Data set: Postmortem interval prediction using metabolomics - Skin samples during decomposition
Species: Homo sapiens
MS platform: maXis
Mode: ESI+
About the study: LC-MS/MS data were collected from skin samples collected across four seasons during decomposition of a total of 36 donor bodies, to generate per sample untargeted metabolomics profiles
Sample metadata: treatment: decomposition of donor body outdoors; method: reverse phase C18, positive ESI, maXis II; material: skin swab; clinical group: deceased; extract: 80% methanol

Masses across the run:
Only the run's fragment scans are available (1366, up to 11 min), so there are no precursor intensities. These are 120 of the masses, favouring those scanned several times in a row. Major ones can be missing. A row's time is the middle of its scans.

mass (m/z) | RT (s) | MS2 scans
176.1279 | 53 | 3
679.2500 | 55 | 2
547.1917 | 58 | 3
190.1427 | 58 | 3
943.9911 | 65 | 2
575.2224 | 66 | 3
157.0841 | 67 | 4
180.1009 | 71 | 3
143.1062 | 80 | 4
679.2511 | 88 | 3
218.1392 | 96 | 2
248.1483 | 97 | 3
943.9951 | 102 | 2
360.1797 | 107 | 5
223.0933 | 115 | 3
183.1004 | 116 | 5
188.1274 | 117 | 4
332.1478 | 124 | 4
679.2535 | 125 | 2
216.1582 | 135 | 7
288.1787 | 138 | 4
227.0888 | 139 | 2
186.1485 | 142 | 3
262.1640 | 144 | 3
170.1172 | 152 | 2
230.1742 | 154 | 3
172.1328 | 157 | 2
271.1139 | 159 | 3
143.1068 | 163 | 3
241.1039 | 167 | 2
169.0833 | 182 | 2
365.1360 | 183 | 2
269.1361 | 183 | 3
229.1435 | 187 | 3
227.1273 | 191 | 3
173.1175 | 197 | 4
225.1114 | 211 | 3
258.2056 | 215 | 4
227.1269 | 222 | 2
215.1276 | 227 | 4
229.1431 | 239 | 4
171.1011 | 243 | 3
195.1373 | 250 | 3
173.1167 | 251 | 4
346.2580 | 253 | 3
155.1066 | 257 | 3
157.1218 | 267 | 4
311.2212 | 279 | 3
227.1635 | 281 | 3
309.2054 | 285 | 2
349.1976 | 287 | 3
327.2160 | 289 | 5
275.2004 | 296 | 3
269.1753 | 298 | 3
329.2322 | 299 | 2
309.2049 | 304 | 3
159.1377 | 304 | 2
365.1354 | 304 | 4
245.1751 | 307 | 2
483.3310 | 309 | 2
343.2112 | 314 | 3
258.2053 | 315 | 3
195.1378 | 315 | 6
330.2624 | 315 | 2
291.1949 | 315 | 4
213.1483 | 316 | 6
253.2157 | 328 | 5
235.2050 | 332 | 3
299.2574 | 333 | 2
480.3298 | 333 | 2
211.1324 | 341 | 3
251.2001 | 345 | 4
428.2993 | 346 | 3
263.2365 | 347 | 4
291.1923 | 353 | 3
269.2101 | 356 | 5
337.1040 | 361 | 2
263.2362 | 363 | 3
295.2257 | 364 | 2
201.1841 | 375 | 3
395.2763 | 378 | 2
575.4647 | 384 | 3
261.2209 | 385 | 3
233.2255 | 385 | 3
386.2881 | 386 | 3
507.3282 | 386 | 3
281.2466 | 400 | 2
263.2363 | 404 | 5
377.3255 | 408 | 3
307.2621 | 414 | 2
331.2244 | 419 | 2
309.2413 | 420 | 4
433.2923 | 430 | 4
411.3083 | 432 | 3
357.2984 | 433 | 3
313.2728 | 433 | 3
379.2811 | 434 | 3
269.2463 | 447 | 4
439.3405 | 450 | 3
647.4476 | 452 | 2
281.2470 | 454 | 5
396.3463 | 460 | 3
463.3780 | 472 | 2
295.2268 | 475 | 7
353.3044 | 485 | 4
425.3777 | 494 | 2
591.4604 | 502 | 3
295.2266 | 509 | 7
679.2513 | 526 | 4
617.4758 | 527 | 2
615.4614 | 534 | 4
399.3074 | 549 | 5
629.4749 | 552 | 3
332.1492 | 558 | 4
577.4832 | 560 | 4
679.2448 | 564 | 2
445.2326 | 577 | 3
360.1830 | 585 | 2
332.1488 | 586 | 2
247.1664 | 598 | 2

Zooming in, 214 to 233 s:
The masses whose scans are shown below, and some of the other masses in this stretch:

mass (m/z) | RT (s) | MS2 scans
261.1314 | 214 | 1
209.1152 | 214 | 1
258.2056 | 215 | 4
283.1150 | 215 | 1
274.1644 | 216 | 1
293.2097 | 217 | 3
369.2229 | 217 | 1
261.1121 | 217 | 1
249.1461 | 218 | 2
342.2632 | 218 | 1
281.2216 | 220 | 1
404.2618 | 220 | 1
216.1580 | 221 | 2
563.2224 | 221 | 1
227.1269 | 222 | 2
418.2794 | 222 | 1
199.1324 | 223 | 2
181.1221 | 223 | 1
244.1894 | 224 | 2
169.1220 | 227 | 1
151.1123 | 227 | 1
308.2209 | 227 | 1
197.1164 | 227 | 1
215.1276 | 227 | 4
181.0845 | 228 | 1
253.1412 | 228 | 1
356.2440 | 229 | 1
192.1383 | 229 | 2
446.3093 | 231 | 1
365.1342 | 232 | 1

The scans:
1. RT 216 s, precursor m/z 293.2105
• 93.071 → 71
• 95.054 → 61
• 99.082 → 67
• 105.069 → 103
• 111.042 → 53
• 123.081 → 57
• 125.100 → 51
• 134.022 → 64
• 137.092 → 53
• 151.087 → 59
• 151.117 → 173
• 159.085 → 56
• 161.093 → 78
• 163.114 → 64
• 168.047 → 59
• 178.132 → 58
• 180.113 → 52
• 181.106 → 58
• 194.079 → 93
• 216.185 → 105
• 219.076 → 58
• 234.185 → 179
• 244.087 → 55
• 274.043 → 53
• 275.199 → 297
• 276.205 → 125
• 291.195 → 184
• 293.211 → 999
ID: Ion formula probably C18H29O3+.

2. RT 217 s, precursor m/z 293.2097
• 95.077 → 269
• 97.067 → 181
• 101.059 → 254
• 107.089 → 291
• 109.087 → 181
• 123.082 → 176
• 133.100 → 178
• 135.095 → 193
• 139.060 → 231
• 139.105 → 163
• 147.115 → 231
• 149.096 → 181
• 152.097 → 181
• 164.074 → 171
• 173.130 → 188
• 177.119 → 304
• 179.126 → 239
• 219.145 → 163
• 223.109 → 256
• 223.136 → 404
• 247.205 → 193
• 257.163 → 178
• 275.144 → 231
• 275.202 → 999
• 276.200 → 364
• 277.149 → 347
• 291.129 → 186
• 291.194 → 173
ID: Ion formula probably C18H29O3+.

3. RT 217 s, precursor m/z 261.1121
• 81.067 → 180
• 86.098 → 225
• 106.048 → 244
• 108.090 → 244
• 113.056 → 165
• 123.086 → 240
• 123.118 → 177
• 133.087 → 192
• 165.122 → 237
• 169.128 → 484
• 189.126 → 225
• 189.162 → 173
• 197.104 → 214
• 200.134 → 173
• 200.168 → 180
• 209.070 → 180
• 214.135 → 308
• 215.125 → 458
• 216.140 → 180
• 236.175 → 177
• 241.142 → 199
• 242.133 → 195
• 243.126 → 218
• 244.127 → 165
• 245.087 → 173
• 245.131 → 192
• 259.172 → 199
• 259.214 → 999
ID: Fragments with one fitting formula: 165.122 C6H17N2O3+, 123.118 C9H15+.

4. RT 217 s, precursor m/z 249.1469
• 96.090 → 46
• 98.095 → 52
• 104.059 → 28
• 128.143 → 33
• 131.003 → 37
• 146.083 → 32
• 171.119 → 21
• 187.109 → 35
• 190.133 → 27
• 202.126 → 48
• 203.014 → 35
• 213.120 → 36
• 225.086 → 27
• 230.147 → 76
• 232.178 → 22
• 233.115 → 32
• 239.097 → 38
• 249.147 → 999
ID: Ion formula probably C15H21O3+. A better scan would help confirm this.

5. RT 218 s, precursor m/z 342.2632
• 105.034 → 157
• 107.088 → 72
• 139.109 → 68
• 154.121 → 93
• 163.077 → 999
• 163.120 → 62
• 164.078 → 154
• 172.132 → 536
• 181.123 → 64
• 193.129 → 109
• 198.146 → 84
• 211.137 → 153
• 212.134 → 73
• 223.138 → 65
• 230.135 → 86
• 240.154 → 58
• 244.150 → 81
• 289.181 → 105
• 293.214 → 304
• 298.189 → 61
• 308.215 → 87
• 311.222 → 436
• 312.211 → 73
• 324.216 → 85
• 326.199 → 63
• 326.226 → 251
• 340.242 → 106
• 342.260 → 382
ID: Tentative formulas, best first: C19H36NO4+ 0.64. If C19H36NO4+: assigned ions: 311.222 C18H31O4+, 293.214 C18H29O3+, 181.123 C11H17O2+, 172.132 C9H18NO2+, 163.077 C10H11O2+, 154.121 C9H16NO+, 105.034 C7H5O+. Mass differences fit CH5N to 311.222.

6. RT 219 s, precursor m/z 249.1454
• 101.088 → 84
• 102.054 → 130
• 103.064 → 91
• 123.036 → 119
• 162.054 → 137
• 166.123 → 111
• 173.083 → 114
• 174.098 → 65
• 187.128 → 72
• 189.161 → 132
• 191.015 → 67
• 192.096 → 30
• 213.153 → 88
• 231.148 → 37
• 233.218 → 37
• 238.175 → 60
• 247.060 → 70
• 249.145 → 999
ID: Ion formula probably C15H21O3+. A better scan would help confirm this.

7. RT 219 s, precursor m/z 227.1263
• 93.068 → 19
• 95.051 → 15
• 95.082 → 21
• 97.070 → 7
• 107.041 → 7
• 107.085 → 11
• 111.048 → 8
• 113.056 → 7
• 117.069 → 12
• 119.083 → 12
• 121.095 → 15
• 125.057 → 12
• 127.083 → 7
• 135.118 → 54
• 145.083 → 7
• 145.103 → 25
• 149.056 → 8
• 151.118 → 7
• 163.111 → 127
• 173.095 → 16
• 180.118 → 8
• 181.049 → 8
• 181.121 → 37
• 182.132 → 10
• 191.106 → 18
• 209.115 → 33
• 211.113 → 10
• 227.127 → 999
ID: Ion formula probably C12H19O4+.
Annotated peaks: 93.068 = C7H9+; 107.085 = C8H11+; 117.069 = C9H9+; 135.118 = C10H15+ loss of C2H4O4; 163.111 = C11H15O+ loss of CH2O2 + H2O; 173.095 = C12H13O+ loss of 3 H2O; 181.121 = C11H17O2+ loss of CH2O2; 191.106 = C12H15O2+ loss of 2 H2O; 227.127 = C12H19O4+ (precursor)

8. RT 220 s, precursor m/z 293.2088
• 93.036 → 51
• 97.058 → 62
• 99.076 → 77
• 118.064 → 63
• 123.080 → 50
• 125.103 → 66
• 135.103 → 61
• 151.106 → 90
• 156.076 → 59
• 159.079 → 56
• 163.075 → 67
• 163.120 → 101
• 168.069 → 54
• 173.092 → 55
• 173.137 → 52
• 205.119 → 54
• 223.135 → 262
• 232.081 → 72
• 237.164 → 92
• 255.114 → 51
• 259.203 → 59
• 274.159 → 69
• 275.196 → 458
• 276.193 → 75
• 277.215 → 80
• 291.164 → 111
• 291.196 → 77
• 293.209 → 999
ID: Ion formula probably C18H29O3+. A better scan would help confirm this.

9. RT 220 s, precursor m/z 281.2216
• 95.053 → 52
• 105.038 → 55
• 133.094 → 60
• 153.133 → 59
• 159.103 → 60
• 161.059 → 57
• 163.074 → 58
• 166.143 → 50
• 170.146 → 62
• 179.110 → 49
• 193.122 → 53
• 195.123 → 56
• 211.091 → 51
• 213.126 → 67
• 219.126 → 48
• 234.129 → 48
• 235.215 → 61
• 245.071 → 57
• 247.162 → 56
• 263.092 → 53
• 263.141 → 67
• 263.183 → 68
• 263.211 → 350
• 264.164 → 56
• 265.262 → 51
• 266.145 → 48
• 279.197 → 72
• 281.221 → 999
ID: Ion formula probably C16H29N2O2+.

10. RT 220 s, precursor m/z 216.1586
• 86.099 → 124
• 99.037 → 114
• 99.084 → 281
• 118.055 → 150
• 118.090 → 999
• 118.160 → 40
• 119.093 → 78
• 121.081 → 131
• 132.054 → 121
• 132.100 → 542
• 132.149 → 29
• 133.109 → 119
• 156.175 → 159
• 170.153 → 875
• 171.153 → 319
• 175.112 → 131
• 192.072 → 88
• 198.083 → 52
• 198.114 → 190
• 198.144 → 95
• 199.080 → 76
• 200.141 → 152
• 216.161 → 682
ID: The ion is C11H22NO3+. A better scan would help confirm this.

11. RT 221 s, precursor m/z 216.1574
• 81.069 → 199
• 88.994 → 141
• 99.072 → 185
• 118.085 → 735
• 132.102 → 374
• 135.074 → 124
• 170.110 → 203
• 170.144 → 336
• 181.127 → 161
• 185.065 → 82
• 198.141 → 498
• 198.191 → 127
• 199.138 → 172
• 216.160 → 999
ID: The ion is C11H22NO3+. A better scan would help confirm this.

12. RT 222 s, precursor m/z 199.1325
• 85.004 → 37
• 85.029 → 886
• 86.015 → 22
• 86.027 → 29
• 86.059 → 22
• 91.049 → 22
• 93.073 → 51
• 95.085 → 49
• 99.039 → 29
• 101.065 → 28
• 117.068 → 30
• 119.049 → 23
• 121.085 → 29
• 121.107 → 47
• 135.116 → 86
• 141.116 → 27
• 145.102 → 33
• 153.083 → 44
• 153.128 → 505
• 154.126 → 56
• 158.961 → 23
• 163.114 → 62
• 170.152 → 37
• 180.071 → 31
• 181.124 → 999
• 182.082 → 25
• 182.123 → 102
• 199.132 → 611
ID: The ion is C11H19O3+.
Annotated peaks: 85.029 = C4H5O2+; 95.085 = C7H11+; 135.116 = C10H15+ loss of CH2O2 + H2O; 153.128 = C10H17O+ loss of CH2O2; 163.114 = C11H15O+ loss of 2 H2O; 181.124 = C11H17O2+ loss of H2O; 199.132 = C11H19O3+ (precursor)

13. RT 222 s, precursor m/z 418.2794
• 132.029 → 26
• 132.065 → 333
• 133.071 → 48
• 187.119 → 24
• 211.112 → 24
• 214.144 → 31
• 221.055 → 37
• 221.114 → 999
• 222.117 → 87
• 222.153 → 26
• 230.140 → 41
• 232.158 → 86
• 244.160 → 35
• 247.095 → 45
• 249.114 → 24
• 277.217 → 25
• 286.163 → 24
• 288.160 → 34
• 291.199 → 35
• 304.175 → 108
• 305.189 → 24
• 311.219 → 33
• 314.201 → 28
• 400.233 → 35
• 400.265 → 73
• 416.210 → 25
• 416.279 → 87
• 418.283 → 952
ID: Fragments with one fitting formula: 132.065 C5H10NO3+.

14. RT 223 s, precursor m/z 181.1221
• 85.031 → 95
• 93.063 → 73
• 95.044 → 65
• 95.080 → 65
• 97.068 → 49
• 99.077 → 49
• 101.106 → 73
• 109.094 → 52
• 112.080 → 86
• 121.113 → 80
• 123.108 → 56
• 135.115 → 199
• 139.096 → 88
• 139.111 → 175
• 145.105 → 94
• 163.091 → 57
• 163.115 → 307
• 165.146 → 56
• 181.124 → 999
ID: Ion C11H17O2+, likely [M+H]+ of C11H16O2; structure open.

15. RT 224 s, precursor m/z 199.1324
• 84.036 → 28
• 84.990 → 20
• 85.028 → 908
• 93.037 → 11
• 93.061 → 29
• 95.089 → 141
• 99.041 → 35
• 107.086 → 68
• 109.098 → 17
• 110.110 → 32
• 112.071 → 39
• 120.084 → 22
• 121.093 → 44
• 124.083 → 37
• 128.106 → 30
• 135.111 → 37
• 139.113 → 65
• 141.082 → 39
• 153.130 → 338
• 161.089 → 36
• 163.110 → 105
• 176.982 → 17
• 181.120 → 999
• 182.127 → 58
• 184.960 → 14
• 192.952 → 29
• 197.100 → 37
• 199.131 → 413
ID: The ion is C11H19O3+. A better scan would help confirm this.

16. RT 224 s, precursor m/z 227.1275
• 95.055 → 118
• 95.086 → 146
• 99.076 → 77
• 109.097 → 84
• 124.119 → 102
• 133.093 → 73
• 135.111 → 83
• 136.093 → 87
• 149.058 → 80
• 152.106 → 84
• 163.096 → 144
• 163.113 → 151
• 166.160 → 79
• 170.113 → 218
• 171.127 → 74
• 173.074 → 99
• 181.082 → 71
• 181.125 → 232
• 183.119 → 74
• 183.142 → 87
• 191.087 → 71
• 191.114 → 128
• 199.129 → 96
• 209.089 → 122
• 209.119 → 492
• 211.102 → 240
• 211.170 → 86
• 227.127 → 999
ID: Ion formula probably C12H19O4+.

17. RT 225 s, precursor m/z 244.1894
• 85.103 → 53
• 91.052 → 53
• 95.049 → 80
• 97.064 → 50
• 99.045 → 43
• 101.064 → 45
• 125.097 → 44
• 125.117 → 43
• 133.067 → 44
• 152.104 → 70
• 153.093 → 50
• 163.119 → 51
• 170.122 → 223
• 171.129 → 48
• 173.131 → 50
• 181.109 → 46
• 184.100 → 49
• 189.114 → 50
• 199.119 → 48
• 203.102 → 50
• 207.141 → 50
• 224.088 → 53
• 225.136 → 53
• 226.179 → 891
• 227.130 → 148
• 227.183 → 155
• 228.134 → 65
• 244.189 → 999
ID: Ion C13H26NO3+, likely [M+H]+ of C13H25NO3; structure open.
Annotated peaks: 85.103 = C6H13+; 95.049 = C6H7O+; 97.064 = C6H9O+; 99.045 = C5H7O2+; 125.097 = C8H13O+; 173.131 = C13H17+; 226.179 = C13H24NO2+ loss of H2O; 244.189 = C13H26NO3+ (precursor)

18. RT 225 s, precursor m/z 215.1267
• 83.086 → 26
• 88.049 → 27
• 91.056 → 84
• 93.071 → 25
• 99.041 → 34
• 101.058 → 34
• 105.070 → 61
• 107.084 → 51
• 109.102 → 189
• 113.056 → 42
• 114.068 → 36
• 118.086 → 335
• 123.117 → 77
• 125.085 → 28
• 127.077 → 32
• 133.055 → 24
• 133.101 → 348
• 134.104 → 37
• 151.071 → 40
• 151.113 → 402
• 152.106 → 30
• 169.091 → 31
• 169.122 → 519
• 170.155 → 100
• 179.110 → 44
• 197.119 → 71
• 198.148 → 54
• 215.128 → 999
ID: Ion C11H19O4+, likely [M+H]+ of C11H18O4; structure open.
Annotated peaks: 83.086 = C6H11+; 91.056 = C7H7+; 93.071 = C7H9+; 101.058 = C5H9O2+; 105.070 = C8H9+; 107.084 = C8H11+; 109.102 = C8H13+; 123.117 = C9H15+ loss of C2H4O4; 127.077 = C7H11O2+ loss of C4H8O2; 133.101 = C10H13+; 151.113 = C10H15O+ loss of CH2O2 + H2O; 169.122 = C10H17O2+ loss of CH2O2; 197.119 = C11H17O3+ loss of H2O; 215.128 = C11H19O4+ (precursor)

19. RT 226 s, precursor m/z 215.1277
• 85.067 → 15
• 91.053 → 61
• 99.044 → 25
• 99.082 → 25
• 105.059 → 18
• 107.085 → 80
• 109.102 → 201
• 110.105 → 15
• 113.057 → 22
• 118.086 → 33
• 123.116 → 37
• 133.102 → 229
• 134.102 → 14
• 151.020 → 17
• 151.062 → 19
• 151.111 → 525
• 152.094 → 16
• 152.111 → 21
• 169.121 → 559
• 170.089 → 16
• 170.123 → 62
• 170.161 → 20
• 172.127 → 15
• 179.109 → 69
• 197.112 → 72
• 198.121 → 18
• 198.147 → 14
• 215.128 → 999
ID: Ion C11H19O4+, likely [M+H]+ of C11H18O4; structure open. A better scan would help confirm this.
Annotated peaks: 91.053 = C7H7+; 99.044 = C5H7O2+; 99.082 = C6H11O+; 107.085 = C8H11+; 109.102 = C8H13+; 123.116 = C9H15+ loss of C2H4O4; 133.102 = C10H13+; 151.111 = C10H15O+ loss of CH2O2 + H2O; 169.121 = C10H17O2+ loss of CH2O2; 215.128 = C11H19O4+ (precursor)

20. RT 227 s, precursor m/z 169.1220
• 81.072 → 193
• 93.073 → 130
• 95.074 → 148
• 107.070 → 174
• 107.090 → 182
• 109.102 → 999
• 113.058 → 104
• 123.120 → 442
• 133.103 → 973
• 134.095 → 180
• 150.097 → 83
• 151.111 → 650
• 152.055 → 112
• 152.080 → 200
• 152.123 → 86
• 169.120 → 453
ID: The ion is C10H17O2+. A better scan would help confirm this.

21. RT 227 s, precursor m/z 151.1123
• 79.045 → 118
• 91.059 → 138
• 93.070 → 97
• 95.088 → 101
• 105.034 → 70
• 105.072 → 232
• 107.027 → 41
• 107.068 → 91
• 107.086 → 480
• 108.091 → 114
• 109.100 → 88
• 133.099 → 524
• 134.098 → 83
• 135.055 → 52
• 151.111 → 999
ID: Ion C10H15O+, likely [M+H]+ of C10H14O; structure open.

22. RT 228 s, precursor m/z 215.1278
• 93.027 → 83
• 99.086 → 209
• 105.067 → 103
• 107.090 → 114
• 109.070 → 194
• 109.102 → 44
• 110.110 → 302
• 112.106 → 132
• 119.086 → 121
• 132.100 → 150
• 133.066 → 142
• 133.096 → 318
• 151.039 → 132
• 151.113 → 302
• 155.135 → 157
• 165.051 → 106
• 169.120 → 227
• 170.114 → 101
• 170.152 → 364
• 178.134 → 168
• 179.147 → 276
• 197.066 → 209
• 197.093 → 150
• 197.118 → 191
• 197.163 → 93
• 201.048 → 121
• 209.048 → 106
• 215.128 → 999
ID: Ion formula probably C11H19O4+.

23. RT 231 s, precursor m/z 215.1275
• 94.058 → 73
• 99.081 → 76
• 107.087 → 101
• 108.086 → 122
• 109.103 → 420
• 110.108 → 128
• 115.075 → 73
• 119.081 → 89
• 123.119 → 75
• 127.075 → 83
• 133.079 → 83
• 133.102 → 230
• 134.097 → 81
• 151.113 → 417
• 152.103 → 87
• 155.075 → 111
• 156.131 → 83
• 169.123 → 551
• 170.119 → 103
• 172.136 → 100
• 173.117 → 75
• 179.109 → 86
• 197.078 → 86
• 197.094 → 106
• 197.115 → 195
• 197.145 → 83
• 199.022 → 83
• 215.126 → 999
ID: Ion C11H19O4+, likely [M+H]+ of C11H18O4; structure open.
Annotated peaks: 99.081 = C6H11O+; 107.087 = C8H11+; 109.103 = C8H13+; 115.075 = C6H11O2+; 127.075 = C7H11O2+ loss of C4H8O2; 133.102 = C10H13+; 151.113 = C10H15O+ loss of CH2O2 + H2O; 169.123 = C10H17O2+ loss of CH2O2; 173.117 = C9H17O3+ loss of C2H2O; 197.115 = C11H17O3+ loss of H2O; 215.126 = C11H19O4+ (precursor)

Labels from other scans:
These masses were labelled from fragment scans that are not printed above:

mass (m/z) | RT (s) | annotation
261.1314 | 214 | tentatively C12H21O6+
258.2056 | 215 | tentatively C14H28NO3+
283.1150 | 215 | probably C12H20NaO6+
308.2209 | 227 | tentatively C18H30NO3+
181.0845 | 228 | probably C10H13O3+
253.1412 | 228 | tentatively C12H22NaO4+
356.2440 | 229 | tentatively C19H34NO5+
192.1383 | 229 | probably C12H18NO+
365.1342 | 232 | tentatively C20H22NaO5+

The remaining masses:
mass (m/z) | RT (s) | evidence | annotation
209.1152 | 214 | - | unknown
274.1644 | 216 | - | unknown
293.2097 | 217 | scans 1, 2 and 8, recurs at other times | tentatively C18H29O3+ (perhaps background, or a peak's tail)
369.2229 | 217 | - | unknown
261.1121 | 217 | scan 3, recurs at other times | unknown (perhaps background, or a peak's tail)
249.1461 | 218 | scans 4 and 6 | tentatively C15H21O3+
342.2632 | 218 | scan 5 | unknown
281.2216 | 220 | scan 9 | tentatively C16H29N2O2+
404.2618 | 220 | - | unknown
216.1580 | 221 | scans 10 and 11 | probably C11H22NO3+
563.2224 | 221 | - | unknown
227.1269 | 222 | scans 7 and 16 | tentatively C12H19O4+
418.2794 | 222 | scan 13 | unknown
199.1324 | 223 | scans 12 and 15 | C11H19O3+
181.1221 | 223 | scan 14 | probably C11H16O2 [M+H]+
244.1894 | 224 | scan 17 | probably C13H25NO3 [M+H]+
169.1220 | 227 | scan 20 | probably C10H17O2+
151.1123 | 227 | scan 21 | probably C10H14O [M+H]+
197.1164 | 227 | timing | probably [M+H-H2O]+ of the molecule that gives 215.1276 (C11H18O4)
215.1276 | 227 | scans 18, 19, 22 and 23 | probably C11H18O4 [M+H]+
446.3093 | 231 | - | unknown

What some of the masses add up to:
- At 227 s, 2 masses probably come from one molecule, C11H18O4: 215.1276 [M+H]+ and 197.1164 [M+H-H2O]+.